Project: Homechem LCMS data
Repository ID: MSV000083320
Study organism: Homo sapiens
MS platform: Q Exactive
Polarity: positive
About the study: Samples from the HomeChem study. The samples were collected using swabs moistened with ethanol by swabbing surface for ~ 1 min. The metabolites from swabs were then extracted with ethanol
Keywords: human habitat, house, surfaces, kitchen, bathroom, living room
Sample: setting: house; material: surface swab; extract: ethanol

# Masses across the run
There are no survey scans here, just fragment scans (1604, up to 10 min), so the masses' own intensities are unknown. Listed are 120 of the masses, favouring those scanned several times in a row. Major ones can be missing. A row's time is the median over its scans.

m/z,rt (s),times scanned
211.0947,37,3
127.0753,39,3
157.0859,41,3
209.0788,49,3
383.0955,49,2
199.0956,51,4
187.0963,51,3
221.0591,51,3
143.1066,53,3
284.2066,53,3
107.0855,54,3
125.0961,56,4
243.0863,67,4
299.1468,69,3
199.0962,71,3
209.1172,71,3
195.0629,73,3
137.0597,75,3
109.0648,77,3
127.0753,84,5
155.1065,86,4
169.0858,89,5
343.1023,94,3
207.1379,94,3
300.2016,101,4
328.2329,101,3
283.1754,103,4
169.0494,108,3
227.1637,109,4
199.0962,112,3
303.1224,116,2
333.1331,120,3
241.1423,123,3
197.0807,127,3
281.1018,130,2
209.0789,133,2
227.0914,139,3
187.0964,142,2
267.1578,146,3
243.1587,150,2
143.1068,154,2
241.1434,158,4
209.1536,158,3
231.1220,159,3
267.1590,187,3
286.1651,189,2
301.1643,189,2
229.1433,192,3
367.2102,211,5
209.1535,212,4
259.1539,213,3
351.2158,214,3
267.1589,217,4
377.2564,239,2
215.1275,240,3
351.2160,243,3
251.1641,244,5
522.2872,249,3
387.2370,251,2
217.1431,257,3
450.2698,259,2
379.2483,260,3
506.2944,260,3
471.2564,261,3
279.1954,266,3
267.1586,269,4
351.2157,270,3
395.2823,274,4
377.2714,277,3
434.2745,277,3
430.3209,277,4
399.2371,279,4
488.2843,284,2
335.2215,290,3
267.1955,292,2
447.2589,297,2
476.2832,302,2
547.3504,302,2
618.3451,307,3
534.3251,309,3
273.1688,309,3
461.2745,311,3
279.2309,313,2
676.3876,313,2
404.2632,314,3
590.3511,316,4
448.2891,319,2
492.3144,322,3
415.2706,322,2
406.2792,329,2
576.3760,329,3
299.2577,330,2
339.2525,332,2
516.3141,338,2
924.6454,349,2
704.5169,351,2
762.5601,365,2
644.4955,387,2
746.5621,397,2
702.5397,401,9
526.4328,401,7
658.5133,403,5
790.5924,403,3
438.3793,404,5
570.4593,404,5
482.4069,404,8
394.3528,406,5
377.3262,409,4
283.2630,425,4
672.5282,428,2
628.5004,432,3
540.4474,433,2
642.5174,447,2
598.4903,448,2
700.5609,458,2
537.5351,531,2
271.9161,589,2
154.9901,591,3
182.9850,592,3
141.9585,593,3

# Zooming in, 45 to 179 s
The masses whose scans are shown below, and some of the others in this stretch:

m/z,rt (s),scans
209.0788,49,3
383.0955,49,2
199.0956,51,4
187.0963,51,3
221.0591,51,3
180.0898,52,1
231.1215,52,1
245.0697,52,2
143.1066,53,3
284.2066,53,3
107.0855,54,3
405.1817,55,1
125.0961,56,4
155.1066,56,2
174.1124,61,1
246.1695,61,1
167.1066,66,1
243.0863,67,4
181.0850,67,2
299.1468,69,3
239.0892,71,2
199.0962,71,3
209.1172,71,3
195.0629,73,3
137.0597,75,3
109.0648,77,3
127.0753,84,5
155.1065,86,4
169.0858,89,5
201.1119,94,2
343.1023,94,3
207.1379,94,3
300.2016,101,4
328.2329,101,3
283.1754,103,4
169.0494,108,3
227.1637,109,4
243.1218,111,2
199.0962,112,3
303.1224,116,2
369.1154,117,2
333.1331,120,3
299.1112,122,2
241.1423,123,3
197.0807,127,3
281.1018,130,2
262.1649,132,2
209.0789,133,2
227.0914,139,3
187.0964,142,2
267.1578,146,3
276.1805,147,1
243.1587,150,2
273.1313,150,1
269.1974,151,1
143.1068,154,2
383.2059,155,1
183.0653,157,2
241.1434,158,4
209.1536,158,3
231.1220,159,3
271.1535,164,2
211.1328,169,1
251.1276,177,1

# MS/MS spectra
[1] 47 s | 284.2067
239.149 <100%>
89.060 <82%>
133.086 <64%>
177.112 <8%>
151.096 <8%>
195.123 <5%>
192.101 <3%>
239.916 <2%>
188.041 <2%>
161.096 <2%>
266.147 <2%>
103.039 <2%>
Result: [M+NH4]+ of C12H26O6; best candidate, uncertain: 3,6,9,12,15-Pentaoxaheptadecan-1-ol, CCOCCOCCOCCOCCOCCO. Class: Organooxygen compounds.
Annotated peaks:
239.149 = C10H23O6+ loss of C2H7N
195.123 = C8H19O5+ loss of C4H11NO
151.096 = C6H15O4+
133.086 = C6H13O3+
89.060 = C4H9O2+
Candidates for C12H26O6 [M+NH4]+, with the chance of each:
3,6,9,12,15-Pentaoxaheptadecan-1-ol, CCOCCOCCOCCOCCOCCO (0.55)
something else (0.45)

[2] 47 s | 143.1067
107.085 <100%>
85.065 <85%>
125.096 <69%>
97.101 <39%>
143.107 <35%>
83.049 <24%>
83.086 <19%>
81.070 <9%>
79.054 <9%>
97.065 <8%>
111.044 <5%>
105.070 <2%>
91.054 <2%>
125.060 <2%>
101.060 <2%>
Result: C8H15O2+; most likely C8H14O2 as [M+H]+. No structure assigned.
Annotated peaks:
143.107 = C8H15O2+ (precursor)
107.085 = C8H11+ loss of 2 H2O
97.101 = C7H13+ loss of CH2O2
97.065 = C6H9O+ loss of C2H6O
85.065 = C5H9O+ loss of C3H6O
83.086 = C6H11+ loss of C2H4O2
83.049 = C5H7O+ loss of C3H8O
81.070 = C6H9+ loss of C2H6O2
79.054 = C6H7+

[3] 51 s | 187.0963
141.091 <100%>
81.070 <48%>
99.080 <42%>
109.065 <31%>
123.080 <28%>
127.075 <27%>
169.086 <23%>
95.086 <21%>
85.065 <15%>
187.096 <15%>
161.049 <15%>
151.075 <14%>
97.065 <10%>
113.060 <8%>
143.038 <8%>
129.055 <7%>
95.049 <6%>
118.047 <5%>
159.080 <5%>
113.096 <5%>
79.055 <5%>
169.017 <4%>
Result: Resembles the [M+H-H2O]+ spectrum of Sebacic acid (O=C(O)CCCCCCCCC(=O)O, m/z 185.1172); the precursor differs by +O -CH2. (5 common, 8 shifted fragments) That gives C9H15O4+. The formula is firmer than the structure.
Annotated peaks:
187.096 = C9H15O4+ (precursor)
169.086 = C9H13O3+ loss of H2O
151.075 = C9H11O2+ loss of 2 H2O
141.091 = C8H13O2+ loss of CH2O2
123.080 = C8H11O+ loss of CH2O2 + H2O
113.096 = C7H13O+ loss of C2H2O3
109.065 = C7H9O+ loss of C2H6O3
99.080 = C6H11O+ loss of C3H4O3
97.065 = C6H9O+ loss of C3H6O3
95.086 = C7H11+ loss of C2H4O4
95.049 = C6H7O+ loss of C3H8O3
85.065 = C5H9O+
81.070 = C6H9+
79.055 = C6H7+

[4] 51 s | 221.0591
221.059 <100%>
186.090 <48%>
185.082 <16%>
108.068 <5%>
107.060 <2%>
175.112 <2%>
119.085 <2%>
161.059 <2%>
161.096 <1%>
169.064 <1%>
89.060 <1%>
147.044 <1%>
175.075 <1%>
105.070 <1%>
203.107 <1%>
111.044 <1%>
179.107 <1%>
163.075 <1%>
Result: C10H10ClN4+; most likely C10H9ClN4 as [M+H]+. No structure assigned.
Annotated peaks:
221.059 = C10H10ClN4+ (precursor)
186.090 = C10H10N4+•
185.082 = C10H9N4+ loss of HCl
108.068 = C6H8N2+•
107.060 = C6H7N2+
Candidates for C10H9ClN4 [M+H]+, with the chance of each:
4-N-(6-chloropyridazin-3-yl)benzene-1,4-diamine, Nc1ccc(Nc2ccc(Cl)nn2)cc1 (0.29)
4-N-(5-chloropyrimidin-2-yl)benzene-1,4-diamine, Nc1ccc(Nc2ncc(Cl)cn2)cc1 (0.04)
Nc1ccc(Nc2nccc(Cl)n2)cc1 (in silico) (0.03)
something else (0.64)

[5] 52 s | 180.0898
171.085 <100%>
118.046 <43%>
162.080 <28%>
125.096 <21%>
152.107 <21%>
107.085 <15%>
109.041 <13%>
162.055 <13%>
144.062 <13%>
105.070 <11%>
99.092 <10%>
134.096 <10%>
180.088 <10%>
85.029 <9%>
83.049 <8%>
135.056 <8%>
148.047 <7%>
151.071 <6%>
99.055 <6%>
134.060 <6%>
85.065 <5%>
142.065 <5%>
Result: Mass differences fit H2O to 162.080. Small ions: 134.096 C9H12N+, 107.085 C8H11+, 105.070 C8H9+, 99.092 C5H11N2+, 99.055 C4H7N2O+, 85.065 C5H9O+.

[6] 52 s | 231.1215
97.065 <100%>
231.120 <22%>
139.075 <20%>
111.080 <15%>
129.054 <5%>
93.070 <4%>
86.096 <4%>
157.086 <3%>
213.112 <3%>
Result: Tentative composition C11H19O5+. This spectrum alone may not be enough to confirm it.
Annotated peaks:
231.120 = C11H19O5+ (precursor)
139.075 = C8H11O2+ loss of C3H8O3
129.054 = C6H9O3+
111.080 = C7H11O+
97.065 = C6H9O+
93.070 = C7H9+
Candidates for C11H18O5 [M+H]+, with the chance of each:
8-(oxiran-2-ylmethoxy)-8-oxooctanoic acid, O=C(O)CCCCCCC(=O)OCC1CO1 (0.15)
something else (0.85)

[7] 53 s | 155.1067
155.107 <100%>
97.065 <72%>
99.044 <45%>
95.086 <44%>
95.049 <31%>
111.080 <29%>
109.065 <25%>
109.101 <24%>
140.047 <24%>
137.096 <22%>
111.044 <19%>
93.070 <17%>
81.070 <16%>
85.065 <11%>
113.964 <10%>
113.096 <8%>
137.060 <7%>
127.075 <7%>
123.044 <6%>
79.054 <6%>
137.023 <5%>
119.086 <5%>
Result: C9H15O2+; most likely C9H14O2 as [M+H]+. No structure assigned.
Annotated peaks:
155.107 = C9H15O2+ (precursor)
137.096 = C9H13O+ loss of H2O
127.075 = C7H11O2+ loss of C2H4
119.086 = C9H11+ loss of 2 H2O
113.096 = C7H13O+ loss of C2H2O
111.080 = C7H11O+ loss of C2H4O
111.044 = C6H7O2+ loss of C3H8
109.101 = C8H13+ loss of CH2O2
109.065 = C7H9O+ loss of C2H6O
99.044 = C5H7O2+ loss of C4H8
97.065 = C6H9O+ loss of C3H6O
95.086 = C7H11+ loss of C2H4O2
95.049 = C6H7O+ loss of C3H8O
93.070 = C7H9+ loss of C2H6O2
85.065 = C5H9O+ loss of C4H6O
81.070 = C6H9+ loss of C3H6O2
79.054 = C6H7+ loss of C3H8O2

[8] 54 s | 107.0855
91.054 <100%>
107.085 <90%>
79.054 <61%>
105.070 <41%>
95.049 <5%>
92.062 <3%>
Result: Comes out with scan 2, and the two masses fit one molecule, C8H14O2, as [M+H]+ there and [M+H-2H2O]+ here. The ion is then C8H11+.
Annotated peaks:
107.085 = C8H11+ (precursor)
91.054 = C7H7+ loss of CH4
79.054 = C6H7+ loss of C2H4
Candidates for C8H12O [M+H-H2O]+, with the chance of each:
2,5-dimethylcyclohexa-2,4-dien-1-ol, CC1=CC=C(C)C(O)C1 (0.07)
1,5-dimethylcyclohexa-2,4-dien-1-ol, CC1=CC=CC(C)(O)C1 (0.06)
1,4-dimethylcyclohexa-2,4-dien-1-ol, CC1=CCC(C)(O)C=C1 (0.05)
something else (0.82)

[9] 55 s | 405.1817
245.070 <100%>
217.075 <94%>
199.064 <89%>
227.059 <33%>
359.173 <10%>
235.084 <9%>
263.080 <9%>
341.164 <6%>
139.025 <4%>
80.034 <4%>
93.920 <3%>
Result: Ranked ion formulas (unconfirmed): C21H26FN2O5+, score 0.53. Top candidate: [M+H]+ of C21H25FN2O5.

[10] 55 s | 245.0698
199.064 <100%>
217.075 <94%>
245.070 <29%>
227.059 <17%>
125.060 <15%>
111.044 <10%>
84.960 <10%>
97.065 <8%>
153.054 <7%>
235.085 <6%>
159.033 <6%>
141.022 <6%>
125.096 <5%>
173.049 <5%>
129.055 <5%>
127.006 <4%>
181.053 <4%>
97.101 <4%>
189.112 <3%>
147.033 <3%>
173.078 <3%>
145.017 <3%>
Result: Reads as metal adduct ion.

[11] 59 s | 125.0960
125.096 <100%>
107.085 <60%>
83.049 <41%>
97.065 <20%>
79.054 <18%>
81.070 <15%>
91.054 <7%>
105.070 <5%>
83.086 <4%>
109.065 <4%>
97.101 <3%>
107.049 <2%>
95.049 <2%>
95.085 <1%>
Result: Elutes with scan 2, and together they fit one molecule, C8H14O2, as [M+H]+ there and [M+H-H2O]+ here. The ion is then C8H13O+.
Annotated peaks:
109.065 = C7H9O+ loss of CH4
107.085 = C8H11+ loss of H2O
97.101 = C7H13+ loss of CO
97.065 = C6H9O+ loss of C2H4
91.054 = C7H7+
83.086 = C6H11+ loss of C2H2O
83.049 = C5H7O+ loss of C3H6
81.070 = C6H9+ loss of C2H4O
79.054 = C6H7+ loss of C2H6O

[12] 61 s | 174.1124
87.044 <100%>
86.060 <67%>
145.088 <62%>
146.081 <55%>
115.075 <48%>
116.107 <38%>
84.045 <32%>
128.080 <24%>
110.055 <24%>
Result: The ion is C8H16NO3+.
Annotated peaks:
146.081 = C6H12NO3+ loss of C2H4
116.107 = C6H14NO+ loss of C2H2O2
115.075 = C6H11O2+ loss of C2H5NO
87.044 = C4H7O2+ loss of C4H9NO
86.060 = C4H8NO+ loss of C4H8O2
84.045 = C4H6NO+ loss of C4H10O2

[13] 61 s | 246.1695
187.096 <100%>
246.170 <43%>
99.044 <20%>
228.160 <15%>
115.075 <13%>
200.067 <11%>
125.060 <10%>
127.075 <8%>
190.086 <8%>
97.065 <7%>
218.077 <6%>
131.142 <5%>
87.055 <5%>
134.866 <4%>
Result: Tentative composition C12H24NO4+. Class: Organonitrogen compounds.
Annotated peaks:
246.170 = C12H24NO4+ (precursor)
228.160 = C12H22NO3+ loss of H2O
187.096 = C9H15O4+ loss of C3H9N
127.075 = C7H11O2+
125.060 = C7H9O2+
115.075 = C6H11O2+
99.044 = C5H7O2+
97.065 = C6H9O+

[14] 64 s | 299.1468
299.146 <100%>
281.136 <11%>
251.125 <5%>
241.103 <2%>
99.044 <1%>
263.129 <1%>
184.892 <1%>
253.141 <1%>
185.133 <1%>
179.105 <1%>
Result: C13H24NaO6+; most likely C13H24O6 as [M+Na]+. No structure assigned.
Annotated peaks:
299.146 = C13H24NaO6+ (precursor)
281.136 = C13H22NaO5+ loss of H2O
253.141 = C12H22NaO4+ loss of CH2O2
251.125 = C12H20NaO4+ loss of CH4O2
99.044 = C5H7O2+

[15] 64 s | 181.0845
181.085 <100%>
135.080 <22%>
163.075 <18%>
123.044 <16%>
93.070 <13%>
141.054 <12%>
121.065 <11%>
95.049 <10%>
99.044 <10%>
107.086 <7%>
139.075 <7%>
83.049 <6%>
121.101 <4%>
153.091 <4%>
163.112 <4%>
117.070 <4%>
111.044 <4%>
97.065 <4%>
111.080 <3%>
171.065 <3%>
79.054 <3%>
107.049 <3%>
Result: The ion is C10H13O3+.
Annotated peaks:
181.085 = C10H13O3+ (precursor)
163.075 = C10H11O2+ loss of H2O
153.091 = C9H13O2+ loss of CO
141.054 = C7H9O3+ loss of C3H4
139.075 = C8H11O2+ loss of C2H2O
123.044 = C7H7O2+ loss of C3H6O
121.065 = C8H9O+ loss of C2H4O2
117.070 = C9H9+ loss of CH2O2 + H2O
111.080 = C7H11O+ loss of C3H2O2
111.044 = C6H7O2+ loss of C4H6O
107.086 = C8H11+ loss of C2H2O3
107.049 = C7H7O+ loss of C3H6O2
99.044 = C5H7O2+ loss of C5H6O
97.065 = C6H9O+ loss of C4H4O2
95.049 = C6H7O+ loss of C4H6O2
93.070 = C7H9+ loss of C3H4O3
83.049 = C5H7O+ loss of C5H6O2
79.054 = C6H7+

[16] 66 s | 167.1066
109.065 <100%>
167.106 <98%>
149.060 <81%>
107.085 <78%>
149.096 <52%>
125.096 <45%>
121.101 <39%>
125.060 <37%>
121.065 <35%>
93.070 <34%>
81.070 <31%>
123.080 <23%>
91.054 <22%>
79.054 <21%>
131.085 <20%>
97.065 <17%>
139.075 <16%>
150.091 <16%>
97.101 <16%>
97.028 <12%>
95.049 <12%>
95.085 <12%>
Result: The ion is C10H15O2+.
Annotated peaks:
167.106 = C10H15O2+ (precursor)
149.096 = C10H13O+ loss of H2O
139.075 = C8H11O2+ loss of C2H4
131.085 = C10H11+ loss of 2 H2O
125.060 = C7H9O2+ loss of C3H6
123.080 = C8H11O+ loss of C2H4O
121.101 = C9H13+ loss of CH2O2
121.065 = C8H9O+ loss of C2H6O
109.065 = C7H9O+ loss of C3H6O
107.085 = C8H11+ loss of C2H4O2
97.101 = C7H13+ loss of C3H2O2
97.065 = C6H9O+ loss of C4H6O
97.028 = C5H5O2+ loss of C5H10
95.085 = C7H11+ loss of C3H4O2
95.049 = C6H7O+ loss of C4H8O
93.070 = C7H9+ loss of C3H6O2
91.054 = C7H7+ loss of C3H8O2
81.070 = C6H9+ loss of C4H6O2
79.054 = C6H7+ loss of C4H8O2

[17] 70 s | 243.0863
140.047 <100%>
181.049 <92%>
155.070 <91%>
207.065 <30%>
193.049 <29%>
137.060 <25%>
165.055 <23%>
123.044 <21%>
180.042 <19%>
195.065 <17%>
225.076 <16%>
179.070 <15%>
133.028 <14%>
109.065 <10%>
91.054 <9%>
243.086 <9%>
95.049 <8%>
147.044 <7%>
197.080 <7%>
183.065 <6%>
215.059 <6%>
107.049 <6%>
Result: C11H15O6+; most likely C11H14O6 as [M+H]+. No structure assigned. Class: Organooxygen compounds.
Annotated peaks:
243.086 = C11H15O6+ (precursor)
225.076 = C11H13O5+ loss of H2O
207.065 = C11H11O4+ loss of 2 H2O
197.080 = C10H13O4+ loss of CH2O2
195.065 = C10H11O4+ loss of CH4O2
193.049 = C10H9O4+
183.065 = C9H11O4+ loss of C2H4O2
181.049 = C9H9O4+ loss of C2H6O2
180.042 = C9H8O4+•
179.070 = C10H11O3+ loss of CH2O2 + H2O
165.055 = C9H9O3+ loss of C2H6O3
155.070 = C8H11O3+ loss of C3H4O3
147.044 = C9H7O2+
140.047 = C7H8O3+•
137.060 = C8H9O2+
133.028 = C8H5O2+
123.044 = C7H7O2+
109.065 = C7H9O+
107.049 = C7H7O+
95.049 = C6H7O+
91.054 = C7H7+
Candidates for C11H14O6 [M+H]+, with the chance of each:
2,3-dihydroxy-1-(4-hydroxy-3,5-dimethoxyphenyl)propan-1-one, COc1cc(C(=O)C(O)CO)cc(OC)c1O (0.48)
methyl 2-hydroxy-2-(4-hydroxy-3,5-dimethoxyphenyl)acetate, COC(=O)C(O)c1cc(OC)c(O)c(OC)c1 (0.04)
something else (0.48)

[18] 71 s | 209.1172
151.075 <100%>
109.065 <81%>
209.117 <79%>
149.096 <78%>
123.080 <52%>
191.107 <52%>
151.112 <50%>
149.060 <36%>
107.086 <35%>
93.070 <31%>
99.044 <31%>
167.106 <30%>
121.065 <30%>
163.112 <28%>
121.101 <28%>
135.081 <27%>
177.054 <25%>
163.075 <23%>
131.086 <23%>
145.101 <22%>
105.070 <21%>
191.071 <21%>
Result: The ion is C12H17O3+.
Annotated peaks:
209.117 = C12H17O3+ (precursor)
191.107 = C12H15O2+ loss of H2O
167.106 = C10H15O2+ loss of C2H2O
163.112 = C11H15O+ loss of CH2O2
163.075 = C10H11O2+ loss of C2H6O
151.112 = C10H15O+ loss of C2H2O2
151.075 = C9H11O2+ loss of C3H6O
149.096 = C10H13O+ loss of C2H4O2
149.060 = C9H9O2+ loss of C3H8O
145.101 = C11H13+ loss of CH2O2 + H2O
131.086 = C10H11+ loss of C2H6O3
123.080 = C8H11O+ loss of C4H6O2
121.101 = C9H13+ loss of C3H4O3
121.065 = C8H9O+ loss of C4H8O2
109.065 = C7H9O+
107.086 = C8H11+
105.070 = C8H9+
99.044 = C5H7O2+
93.070 = C7H9+

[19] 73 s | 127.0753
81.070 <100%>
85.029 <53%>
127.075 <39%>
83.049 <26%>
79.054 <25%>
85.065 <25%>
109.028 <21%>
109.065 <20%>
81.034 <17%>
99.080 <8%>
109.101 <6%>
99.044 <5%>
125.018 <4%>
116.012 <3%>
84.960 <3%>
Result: The ion is C7H11O2+.
Annotated peaks:
127.075 = C7H11O2+ (precursor)
109.065 = C7H9O+ loss of H2O
99.080 = C6H11O+ loss of CO
99.044 = C5H7O2+ loss of C2H4
85.065 = C5H9O+ loss of C2H2O
85.029 = C4H5O2+ loss of C3H6
83.049 = C5H7O+ loss of C2H4O
81.070 = C6H9+ loss of CH2O2
81.034 = C5H5O+ loss of C2H6O
79.054 = C6H7+ loss of CH4O2

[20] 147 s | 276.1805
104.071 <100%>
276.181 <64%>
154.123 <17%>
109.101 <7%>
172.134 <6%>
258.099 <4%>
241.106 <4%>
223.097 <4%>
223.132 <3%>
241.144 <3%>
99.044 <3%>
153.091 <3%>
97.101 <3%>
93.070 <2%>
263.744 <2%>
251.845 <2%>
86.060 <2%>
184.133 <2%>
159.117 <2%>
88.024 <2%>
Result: Tentative composition C13H26NO5+.
Annotated peaks:
276.181 = C13H26NO5+ (precursor)
172.134 = C9H18NO2+
154.123 = C9H16NO+
109.101 = C8H13+
104.071 = C4H10NO2+

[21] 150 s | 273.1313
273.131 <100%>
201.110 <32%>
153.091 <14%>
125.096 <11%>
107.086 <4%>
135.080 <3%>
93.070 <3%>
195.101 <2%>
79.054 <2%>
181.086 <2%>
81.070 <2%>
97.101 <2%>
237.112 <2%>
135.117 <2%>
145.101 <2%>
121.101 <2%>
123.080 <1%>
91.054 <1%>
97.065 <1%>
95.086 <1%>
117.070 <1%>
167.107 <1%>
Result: Small ions: 107.086 C8H11+, 97.101 C7H13+, 93.070 C7H9+, 81.070 C6H9+, 79.054 C6H7+. Ranked ion formulas (unconfirmed): C11H22NaO6+, score 0.10.

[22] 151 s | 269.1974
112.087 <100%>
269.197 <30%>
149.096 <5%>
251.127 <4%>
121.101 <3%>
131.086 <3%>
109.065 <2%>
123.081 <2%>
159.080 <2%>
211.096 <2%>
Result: Small ions: 112.087 C5H10N3+. Ranked ion formulas (unconfirmed): C13H25N4O2+, score 0.24.

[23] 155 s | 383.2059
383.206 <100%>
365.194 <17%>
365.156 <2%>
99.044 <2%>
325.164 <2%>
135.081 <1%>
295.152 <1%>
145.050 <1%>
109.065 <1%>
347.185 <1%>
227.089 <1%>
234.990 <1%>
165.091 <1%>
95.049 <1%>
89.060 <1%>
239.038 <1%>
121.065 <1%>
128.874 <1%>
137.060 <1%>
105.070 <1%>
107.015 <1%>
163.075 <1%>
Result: C20H31O7+ fits the precursor's mass; [M+H]+ of C20H30O7. Structure not assigned.
Annotated peaks:
383.206 = C20H31O7+ (precursor)
365.194 = C20H29O6+ loss of H2O
347.185 = C20H27O5+ loss of 2 H2O
325.164 = C17H25O6+ loss of C3H6O
165.091 = C10H13O2+
163.075 = C10H11O2+
145.050 = C6H9O4+
137.060 = C8H9O2+
121.065 = C8H9O+
109.065 = C7H9O+
105.070 = C8H9+
99.044 = C5H7O2+
95.049 = C6H7O+
89.060 = C4H9O2+

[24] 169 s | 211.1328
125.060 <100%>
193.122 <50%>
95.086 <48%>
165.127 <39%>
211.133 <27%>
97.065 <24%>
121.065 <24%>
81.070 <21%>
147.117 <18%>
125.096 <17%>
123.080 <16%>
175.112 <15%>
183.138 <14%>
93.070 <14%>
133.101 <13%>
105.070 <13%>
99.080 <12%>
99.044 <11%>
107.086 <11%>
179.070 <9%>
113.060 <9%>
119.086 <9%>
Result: Level 3: related to the [M+H-H2O]+ ion of 2-(6-hydroxy-6-methyloctyl)-2H-furan-5-one, CCC(C)(O)CCCCCC1C=CC(=O)O1, with +O -CH2 (+1.9793 Da). 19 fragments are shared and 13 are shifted. That gives C12H19O3+. Treat the relationship as a lead only.
Annotated peaks:
211.133 = C12H19O3+ (precursor)
193.122 = C12H17O2+ loss of H2O
175.112 = C12H15O+ loss of 2 H2O
165.127 = C11H17O+ loss of CH2O2
147.117 = C11H15+ loss of CH2O2 + H2O
133.101 = C10H13+ loss of C2H6O3
125.060 = C7H9O2+ loss of C5H10O
123.080 = C8H11O+ loss of C4H8O2
121.065 = C8H9O+ loss of C4H10O2
119.086 = C9H11+ loss of C3H8O3
113.060 = C6H9O2+ loss of C6H10O
107.086 = C8H11+
105.070 = C8H9+
99.080 = C6H11O+
99.044 = C5H7O2+
97.065 = C6H9O+
95.086 = C7H11+
93.070 = C7H9+
81.070 = C6H9+

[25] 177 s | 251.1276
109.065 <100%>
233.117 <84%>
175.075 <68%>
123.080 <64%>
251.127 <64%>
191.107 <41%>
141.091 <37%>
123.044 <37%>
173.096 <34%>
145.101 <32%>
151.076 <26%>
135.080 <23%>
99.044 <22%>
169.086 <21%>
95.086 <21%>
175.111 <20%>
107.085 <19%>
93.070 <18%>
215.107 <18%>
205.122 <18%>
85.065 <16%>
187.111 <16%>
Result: The ion is C14H19O4+.
Annotated peaks:
251.127 = C14H19O4+ (precursor)
233.117 = C14H17O3+ loss of H2O
215.107 = C14H15O2+ loss of 2 H2O
205.122 = C13H17O2+ loss of CH2O2
191.107 = C12H15O2+ loss of C2H4O2
187.111 = C13H15O+ loss of CH2O2 + H2O
175.111 = C12H15O+ loss of C2H4O3
175.075 = C11H11O2+ loss of C3H8O2
173.096 = C12H13O+ loss of C2H6O3
169.086 = C9H13O3+ loss of C5H6O
151.076 = C9H11O2+
145.101 = C11H13+
141.091 = C8H13O2+
123.080 = C8H11O+
123.044 = C7H7O2+
109.065 = C7H9O+
107.085 = C8H11+
99.044 = C5H7O2+
95.086 = C7H11+
93.070 = C7H9+
85.065 = C5H9O+

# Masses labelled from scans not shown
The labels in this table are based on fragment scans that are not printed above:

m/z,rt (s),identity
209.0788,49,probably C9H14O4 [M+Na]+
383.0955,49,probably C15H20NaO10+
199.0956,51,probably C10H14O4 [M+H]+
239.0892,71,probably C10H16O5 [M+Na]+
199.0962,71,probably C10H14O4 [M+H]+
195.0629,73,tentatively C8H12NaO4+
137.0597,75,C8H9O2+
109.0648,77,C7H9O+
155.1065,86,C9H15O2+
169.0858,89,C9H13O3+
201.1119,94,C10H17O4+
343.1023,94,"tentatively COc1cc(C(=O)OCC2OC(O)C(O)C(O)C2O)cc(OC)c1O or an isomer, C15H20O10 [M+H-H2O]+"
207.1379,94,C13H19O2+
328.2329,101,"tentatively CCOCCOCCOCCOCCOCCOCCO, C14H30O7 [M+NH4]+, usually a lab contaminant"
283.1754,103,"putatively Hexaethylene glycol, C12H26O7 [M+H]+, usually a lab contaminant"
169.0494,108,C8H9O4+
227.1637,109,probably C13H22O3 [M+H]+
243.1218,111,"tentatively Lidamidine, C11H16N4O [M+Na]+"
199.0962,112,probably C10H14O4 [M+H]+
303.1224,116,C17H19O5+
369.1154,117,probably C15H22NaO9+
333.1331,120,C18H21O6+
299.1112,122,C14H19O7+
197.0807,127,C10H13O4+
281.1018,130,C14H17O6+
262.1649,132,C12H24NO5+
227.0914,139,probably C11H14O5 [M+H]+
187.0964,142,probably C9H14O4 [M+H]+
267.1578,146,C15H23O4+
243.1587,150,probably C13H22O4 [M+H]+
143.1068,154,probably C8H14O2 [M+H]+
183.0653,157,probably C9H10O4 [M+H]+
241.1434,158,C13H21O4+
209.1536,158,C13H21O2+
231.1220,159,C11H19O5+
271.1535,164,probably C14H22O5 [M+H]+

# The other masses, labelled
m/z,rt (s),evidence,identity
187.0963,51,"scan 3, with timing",probably [M+H]+ of the molecule that gives 209.0788 (C9H14O4)
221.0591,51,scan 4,probably C10H9ClN4 [M+H]+
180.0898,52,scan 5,no label
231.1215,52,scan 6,tentatively C11H19O5+
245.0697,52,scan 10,probably a metal adduct ion
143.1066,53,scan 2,probably C8H14O2 [M+H]+
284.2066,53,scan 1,"tentatively 3,6,9,12,15-Pentaoxaheptadecan-1-ol, C12H26O6 [M+NH4]+, usually a lab contaminant"
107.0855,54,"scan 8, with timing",probably [M+H-2H2O]+ of the molecule that gives 143.1066 (C8H14O2)
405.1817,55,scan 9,no label
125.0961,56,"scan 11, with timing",probably [M+H-H2O]+ of the molecule that gives 143.1066 (C8H14O2)
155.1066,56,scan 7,probably C9H14O2 [M+H]+
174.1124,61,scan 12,C8H16NO3+
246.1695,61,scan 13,tentatively C12H24NO4+
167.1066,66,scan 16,C10H15O2+
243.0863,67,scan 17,probably C11H14O6 [M+H]+
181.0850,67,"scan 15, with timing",probably [M+H-H2O]+ of the molecule that gives 199.0962 (C10H14O4)
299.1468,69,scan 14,probably C13H24O6 [M+Na]+
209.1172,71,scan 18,C12H17O3+
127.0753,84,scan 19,C7H11O2+
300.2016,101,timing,"probably [M+NH4]+ of the molecule that gives 283.1754 (putatively Hexaethylene glycol), usually a lab contaminant"
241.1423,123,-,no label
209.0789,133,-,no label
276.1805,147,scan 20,tentatively C13H26NO5+
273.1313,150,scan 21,no label
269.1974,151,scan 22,no label
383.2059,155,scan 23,probably C20H30O7 [M+H]+
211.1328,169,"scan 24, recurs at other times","C12H19O3+ (perhaps background, or a peak's tail)"
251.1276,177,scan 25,C14H19O4+

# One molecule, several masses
- At 49 s, 2 masses probably come from one molecule, C9H14O4: 209.0788 [M+Na]+ and 187.0963 [M+H]+.
- At 53 s, 3 masses probably come from one molecule, C8H14O2: 143.1066 [M+H]+, 125.0961 [M+H-H2O]+ and 107.0855 [M+H-2H2O]+.
- At 71 s, 2 masses probably come from one molecule, C10H14O4: 199.0962 [M+H]+ and 181.0850 [M+H-H2O]+.
- At 103 s, 2 masses probably come from one molecule, putatively Hexaethylene glycol (C12H26O7), usually a lab contaminant: 283.1754 [M+H]+ and 300.2016 [M+NH4]+.